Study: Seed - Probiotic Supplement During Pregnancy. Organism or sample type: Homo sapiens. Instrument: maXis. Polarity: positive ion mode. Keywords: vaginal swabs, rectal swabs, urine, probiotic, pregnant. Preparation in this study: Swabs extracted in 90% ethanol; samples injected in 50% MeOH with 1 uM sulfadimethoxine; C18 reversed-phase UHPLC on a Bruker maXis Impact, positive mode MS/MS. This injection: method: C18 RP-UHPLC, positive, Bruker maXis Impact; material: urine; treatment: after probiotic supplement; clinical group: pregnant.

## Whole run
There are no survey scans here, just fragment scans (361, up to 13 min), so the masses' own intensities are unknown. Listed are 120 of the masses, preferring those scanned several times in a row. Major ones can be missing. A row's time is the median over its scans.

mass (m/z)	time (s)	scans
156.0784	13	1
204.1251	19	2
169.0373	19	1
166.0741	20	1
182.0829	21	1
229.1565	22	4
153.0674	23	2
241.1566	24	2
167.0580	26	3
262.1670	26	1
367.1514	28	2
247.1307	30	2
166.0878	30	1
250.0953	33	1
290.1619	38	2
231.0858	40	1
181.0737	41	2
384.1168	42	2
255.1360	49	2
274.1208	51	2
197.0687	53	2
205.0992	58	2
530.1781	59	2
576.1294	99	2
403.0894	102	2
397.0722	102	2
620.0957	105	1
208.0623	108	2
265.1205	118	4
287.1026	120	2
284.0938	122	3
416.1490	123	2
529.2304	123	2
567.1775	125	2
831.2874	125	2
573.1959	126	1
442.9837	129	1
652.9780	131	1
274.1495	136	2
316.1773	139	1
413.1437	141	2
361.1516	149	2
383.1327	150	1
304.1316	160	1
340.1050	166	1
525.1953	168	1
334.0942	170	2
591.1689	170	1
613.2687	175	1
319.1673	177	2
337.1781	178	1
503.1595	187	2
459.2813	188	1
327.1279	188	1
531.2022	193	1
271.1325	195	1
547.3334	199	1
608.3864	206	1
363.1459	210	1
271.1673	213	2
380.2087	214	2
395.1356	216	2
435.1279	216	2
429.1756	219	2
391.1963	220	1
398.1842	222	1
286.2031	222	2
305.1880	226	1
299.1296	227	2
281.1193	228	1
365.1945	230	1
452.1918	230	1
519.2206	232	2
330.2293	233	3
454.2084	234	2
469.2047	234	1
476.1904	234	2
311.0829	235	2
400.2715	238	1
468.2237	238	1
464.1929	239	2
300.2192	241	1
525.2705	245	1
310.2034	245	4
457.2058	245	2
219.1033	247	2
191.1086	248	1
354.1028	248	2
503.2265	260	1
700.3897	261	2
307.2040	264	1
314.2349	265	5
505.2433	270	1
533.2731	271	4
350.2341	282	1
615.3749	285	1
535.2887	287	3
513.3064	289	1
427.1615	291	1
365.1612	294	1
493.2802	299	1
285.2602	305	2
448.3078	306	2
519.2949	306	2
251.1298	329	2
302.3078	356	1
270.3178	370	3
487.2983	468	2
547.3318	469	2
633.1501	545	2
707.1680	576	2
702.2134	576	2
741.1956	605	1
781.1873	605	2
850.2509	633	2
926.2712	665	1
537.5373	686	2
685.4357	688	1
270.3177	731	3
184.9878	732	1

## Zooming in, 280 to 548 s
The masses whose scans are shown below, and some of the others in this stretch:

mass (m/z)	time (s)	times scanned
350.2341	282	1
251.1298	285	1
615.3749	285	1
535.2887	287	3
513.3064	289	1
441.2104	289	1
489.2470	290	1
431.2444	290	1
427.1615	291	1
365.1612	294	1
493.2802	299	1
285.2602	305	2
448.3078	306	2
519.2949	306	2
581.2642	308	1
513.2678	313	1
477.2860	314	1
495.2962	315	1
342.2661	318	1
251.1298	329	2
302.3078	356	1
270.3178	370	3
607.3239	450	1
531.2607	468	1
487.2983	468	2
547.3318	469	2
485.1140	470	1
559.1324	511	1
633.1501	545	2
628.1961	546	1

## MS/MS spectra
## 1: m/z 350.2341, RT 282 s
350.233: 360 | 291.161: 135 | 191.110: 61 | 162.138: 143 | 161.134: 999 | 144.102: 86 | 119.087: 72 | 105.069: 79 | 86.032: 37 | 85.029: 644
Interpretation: The ion is C20H32NO4+. Confidence 1.00. Likely class: Fatty Acyls.
Assigned peaks: 350.233 C20H32NO4+ precursor; 291.161 C17H23O4+ loss of C3H9N; 191.110 C12H15O2+; 161.134 C12H17+; 144.102 C7H14NO2+; 119.087 C9H11+; 105.069 C8H9+; 85.029 C4H5O2+

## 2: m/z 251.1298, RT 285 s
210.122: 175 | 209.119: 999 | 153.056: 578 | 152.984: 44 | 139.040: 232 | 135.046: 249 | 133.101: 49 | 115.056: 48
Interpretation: Likely formula C14H18O4 ([M+H]+, ion C14H19O4+). Confidence 0.79.
Assigned peaks: 209.119 C12H17O3+ loss of C2H2O; 153.056 C8H9O3+ loss of C6H10O; 139.040 C7H7O3+; 135.046 C8H7O2+; 133.101 C10H13+; 115.056 C9H7+

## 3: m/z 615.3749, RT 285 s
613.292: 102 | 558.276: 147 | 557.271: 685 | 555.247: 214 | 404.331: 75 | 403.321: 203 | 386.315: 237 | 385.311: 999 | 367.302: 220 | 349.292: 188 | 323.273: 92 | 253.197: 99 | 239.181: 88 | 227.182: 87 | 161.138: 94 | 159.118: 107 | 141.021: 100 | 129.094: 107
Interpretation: Likely formula C32H54O11 ([M+H]+, ion C32H55O11+).

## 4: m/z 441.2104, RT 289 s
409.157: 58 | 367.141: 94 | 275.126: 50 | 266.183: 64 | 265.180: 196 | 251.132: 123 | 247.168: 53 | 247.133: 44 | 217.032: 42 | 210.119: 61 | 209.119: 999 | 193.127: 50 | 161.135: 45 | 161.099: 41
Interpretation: Ion formula probably C20H34NaO9+. Confidence 0.79.
Assigned peaks: 367.141 C16H24NaO8+ loss of C4H10O; 275.126 C14H20NaO4+; 265.180 C14H26NaO3+; 251.132 C14H19O4+; 247.168 C14H24NaO2+; 247.133 C13H20NaO3+; 209.119 C12H17O3+; 161.135 C12H17+; 161.099 C11H13O+

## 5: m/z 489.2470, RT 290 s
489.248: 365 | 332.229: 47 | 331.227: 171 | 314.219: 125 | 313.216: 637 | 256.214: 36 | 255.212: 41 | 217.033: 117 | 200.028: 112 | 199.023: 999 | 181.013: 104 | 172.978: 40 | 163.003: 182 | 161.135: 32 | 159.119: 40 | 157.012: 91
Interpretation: Likely Androsterone glucuronide, CC12CCC3C(CCC4CC(OC5OC(C(=O)O)C(O)C(O)C5O)CCC43C)C1CCC2=O or a close isomer (C25H38O8, [M+Na]+). Confidence 0.88. Likely class: Steroids and steroid derivatives.
Assigned peaks: 489.248 C25H38NaO8+ precursor; 313.216 C19H30NaO2+; 217.033 C6H10NaO7+; 199.023 C6H8NaO6+; 181.013 C6H6NaO5+; 159.119 C12H15+; 157.012 C4H6NaO5+

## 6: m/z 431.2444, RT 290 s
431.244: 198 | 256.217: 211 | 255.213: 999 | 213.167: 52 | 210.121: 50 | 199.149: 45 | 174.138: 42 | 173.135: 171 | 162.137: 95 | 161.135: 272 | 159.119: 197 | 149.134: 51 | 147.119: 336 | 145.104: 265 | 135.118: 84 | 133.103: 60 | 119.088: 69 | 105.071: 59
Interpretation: Elutes with scan 5, and the two masses fit one molecule, C25H38O8, as [M+Na]+ there and [M+H-2H2O]+ here. Likely Androsterone glucuronide, CC12CCC3C(CCC4CC(OC5OC(C(=O)O)C(O)C(O)C5O)CCC43C)C1CCC2=O or a close isomer (C25H38O8, [M+H-2H2O]+). Confidence 0.82. Likely class: Steroids and steroid derivatives.
Assigned peaks: 431.244 C25H35O6+ precursor; 255.213 C19H27+; 213.167 C16H21+; 199.149 C15H19+; 173.135 C13H17+; 161.135 C12H17+; 159.119 C12H15+; 149.134 C11H17+; 147.119 C11H15+; 145.104 C11H13+; 135.118 C10H15+; 133.103 C10H13+; 119.088 C9H11+; 105.071 C8H9+

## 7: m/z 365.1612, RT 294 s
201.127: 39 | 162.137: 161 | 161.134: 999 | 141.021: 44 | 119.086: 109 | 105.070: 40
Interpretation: Likely formula C19H24O7 ([M+H]+, ion C19H25O7+). Confidence 0.77.
Chance of each structure: CC(C)Cc1ccc(C(C)C(=O)OCC(O)C2OC(=O)C(O)=C2O)cc1 as [M+H]+ 0.25; CC(C)Cc1ccc(C(C)C(=O)OC2OC(C(=O)O)C(O)C(O)C2O)cc1 as [M+H-H2O]+ 0.18; CC(C)Cc1ccc(C(C)C(=O)OC2C(=O)C(=O)OC2C(O)CO)cc1 as [M+H]+ 0.07; none of these 0.50
Assigned peaks: 161.134 C12H17+; 119.086 C9H11+

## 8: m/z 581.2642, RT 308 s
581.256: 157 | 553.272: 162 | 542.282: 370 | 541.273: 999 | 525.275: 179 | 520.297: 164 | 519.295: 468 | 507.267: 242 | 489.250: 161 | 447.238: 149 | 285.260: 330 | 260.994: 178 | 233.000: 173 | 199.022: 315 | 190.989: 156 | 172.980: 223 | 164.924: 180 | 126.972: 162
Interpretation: Neutral losses: CO to 553.272, C2H2O3 to 507.267.

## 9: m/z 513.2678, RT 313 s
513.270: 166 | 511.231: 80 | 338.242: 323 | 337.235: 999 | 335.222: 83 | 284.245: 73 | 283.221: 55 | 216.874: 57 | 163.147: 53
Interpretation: Ion formula probably C24H42NaO10+. Confidence 0.74.
Assigned peaks: 513.270 C24H42NaO10+ precursor; 337.235 C18H34NaO4+

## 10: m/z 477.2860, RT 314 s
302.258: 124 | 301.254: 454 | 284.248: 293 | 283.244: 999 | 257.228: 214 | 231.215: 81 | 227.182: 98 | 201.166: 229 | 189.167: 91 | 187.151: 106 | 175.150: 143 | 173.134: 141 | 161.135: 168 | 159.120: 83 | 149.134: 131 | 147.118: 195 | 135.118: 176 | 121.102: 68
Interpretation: Ion formula probably C27H41O7+. Confidence 0.72. Likely class: Steroids and steroid derivatives.
Assigned peaks: 301.254 C21H33O+; 283.244 C21H31+; 257.228 C19H29+; 231.215 C17H27+; 227.182 C17H23+; 201.166 C15H21+; 189.167 C14H21+; 187.151 C14H19+; 175.150 C13H19+; 173.134 C13H17+; 161.135 C12H17+; 149.134 C11H17+; 147.118 C11H15+; 135.118 C10H15+; 121.102 C9H13+

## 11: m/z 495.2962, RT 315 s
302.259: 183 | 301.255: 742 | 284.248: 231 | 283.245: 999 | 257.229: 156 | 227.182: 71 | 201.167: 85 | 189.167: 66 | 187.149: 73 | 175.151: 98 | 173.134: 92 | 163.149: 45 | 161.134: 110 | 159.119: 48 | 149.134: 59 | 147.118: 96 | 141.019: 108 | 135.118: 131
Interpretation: Likely formula C27H42O8 ([M+H]+, ion C27H43O8+). Confidence 0.76. Likely class: Steroids and steroid derivatives.
Chance of each structure for C27H42O8 [M+H]+: CC(=O)C1CCC2C3CCC4CC(OC5OC(C(=O)O)C(O)C(O)C5O)CCC4(C)C3CCC12C (in silico) 0.19; none of these 0.81
Assigned peaks: 301.255 C21H33O+; 283.245 C21H31+; 257.229 C19H29+; 227.182 C17H23+; 201.167 C15H21+; 189.167 C14H21+; 187.149 C14H19+; 175.151 C13H19+; 173.134 C13H17+; 163.149 C12H19+; 161.134 C12H17+; 159.119 C12H15+; 149.134 C11H17+; 147.118 C11H15+; 141.019 C6H5O4+; 135.118 C10H15+

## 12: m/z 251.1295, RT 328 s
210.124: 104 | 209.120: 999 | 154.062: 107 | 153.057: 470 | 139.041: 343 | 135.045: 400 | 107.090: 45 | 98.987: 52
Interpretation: Likely formula C14H18O4 ([M+H]+, ion C14H19O4+). Confidence 0.79.
Assigned peaks: 209.120 C12H17O3+ loss of C2H2O; 153.057 C8H9O3+ loss of C6H10O; 139.041 C7H7O3+; 135.045 C8H7O2+

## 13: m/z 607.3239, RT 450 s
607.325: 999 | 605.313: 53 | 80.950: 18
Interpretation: Ion formula probably C34H48NaO8+. This scan alone may not settle the call.

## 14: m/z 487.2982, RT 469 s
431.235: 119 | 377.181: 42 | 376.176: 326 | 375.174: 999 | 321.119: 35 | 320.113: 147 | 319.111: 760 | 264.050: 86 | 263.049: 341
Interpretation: [M+H]+ of C29H43O4P; best candidate, uncertain: CC(C)(C)c1cc2c(c(C(C)(C)C)c1)OP(=O)(O)Oc1c(cc(C(C)(C)C)cc1C(C)(C)C)C2. Confidence 0.52. Likely class: Organic phosphoric acids and derivatives.
Chance of each structure for C29H43O4P [M+H]+: CC(C)(C)c1cc2c(c(C(C)(C)C)c1)OP(=O)(O)Oc1c(cc(C(C)(C)C)cc1C(C)(C)C)C2 0.52; CC(C)(C)c1ccc2c(C(C)(C)C)c1Cc1c(C(C)(C)C)ccc(c1C(C)(C)C)OP(=O)(O)O2 0.04; COP1(=O)Oc2c(cc(C(C)(C)C)cc2C(C)(C)C)-c2cc(C(C)(C)C)cc(C(C)(C)C)c2O1 0.04; CC(C)(C)c1cc2c(c(C(C)(C)C)c1)Cc1c(cc(C(C)(C)C)cc1C(C)(C)C)OP(=O)(O)O2 0.04; none of these 0.36
Assigned peaks: 431.235 C25H36O4P+ loss of C4H8; 375.174 C21H28O4P+; 319.111 C17H20O4P+

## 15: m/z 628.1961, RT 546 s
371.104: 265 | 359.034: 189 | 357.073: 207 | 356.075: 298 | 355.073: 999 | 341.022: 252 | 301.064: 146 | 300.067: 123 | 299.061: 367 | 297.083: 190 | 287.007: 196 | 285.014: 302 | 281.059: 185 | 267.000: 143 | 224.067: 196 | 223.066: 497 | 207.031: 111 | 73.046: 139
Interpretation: Reads as siloxane background ion. Confidence 0.95.

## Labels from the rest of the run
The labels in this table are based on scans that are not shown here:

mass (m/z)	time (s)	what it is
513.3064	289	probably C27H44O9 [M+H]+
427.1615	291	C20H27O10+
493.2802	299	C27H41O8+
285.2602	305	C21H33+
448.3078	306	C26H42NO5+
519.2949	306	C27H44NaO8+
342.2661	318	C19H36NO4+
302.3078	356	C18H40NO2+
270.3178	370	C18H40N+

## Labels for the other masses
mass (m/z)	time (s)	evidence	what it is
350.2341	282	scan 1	C20H32NO4+
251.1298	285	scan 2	probably C14H18O4 [M+H]+
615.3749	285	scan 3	probably C32H54O11 [M+H]+
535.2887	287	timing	probably [M+Na]+ of the molecule that gives 513.3064 (C27H44O9)
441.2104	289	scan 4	tentatively C20H34NaO9+
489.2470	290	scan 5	likely Androsterone glucuronide or an isomer, C25H38O8 [M+Na]+
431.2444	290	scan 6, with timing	probably [M+H-2H2O]+ of the molecule that gives 489.2470 (likely Androsterone glucuronide or an isomer)
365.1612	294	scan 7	probably C19H24O7 [M+H]+
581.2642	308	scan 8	unassigned
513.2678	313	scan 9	tentatively C24H42NaO10+
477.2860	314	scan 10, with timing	probably [M+H-H2O]+ of the molecule that gives 495.2962 (C27H42O8)
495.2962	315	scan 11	probably C27H42O8 [M+H]+
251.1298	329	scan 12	probably C14H18O4 [M+H]+
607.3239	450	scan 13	tentatively C34H48NaO8+
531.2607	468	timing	probably [M+2Na-H]+ of the molecule that gives 487.2983 (C29H43O4P), usually a lab contaminant
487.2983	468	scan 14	tentatively CC(C)(C)c1cc2c(c(C(C)(C)C)c1)OP(=O)(O)Oc1c(cc(C(C)(C)C)cc1C(C)(C)C)C2, C29H43O4P [M+H]+, usually a lab contaminant
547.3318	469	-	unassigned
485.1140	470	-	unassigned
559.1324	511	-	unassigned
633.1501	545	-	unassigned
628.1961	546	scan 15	probably a siloxane background ion

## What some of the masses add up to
- At 289 s, 2 masses probably come from one molecule, C27H44O9: 513.3064 [M+H]+ and 535.2887 [M+Na]+.
- At 290 s, 2 masses probably come from one molecule, likely Androsterone glucuronide or an isomer (C25H38O8): 489.2470 [M+Na]+ and 431.2444 [M+H-2H2O]+.
- At 315 s, 2 masses probably come from one molecule, C27H42O8: 495.2962 [M+H]+ and 477.2860 [M+H-H2O]+.
- At 468 s, 2 masses probably come from one molecule, tentatively CC(C)(C)c1cc2c(c(C(C)(C)C)c1)OP(=O)(O)Oc1c(cc(C(C)(C)C)cc1C(C)(C)C)C2 (C29H43O4P), usually a lab contaminant: 487.2983 [M+H]+ and 531.2607 [M+2Na-H]+.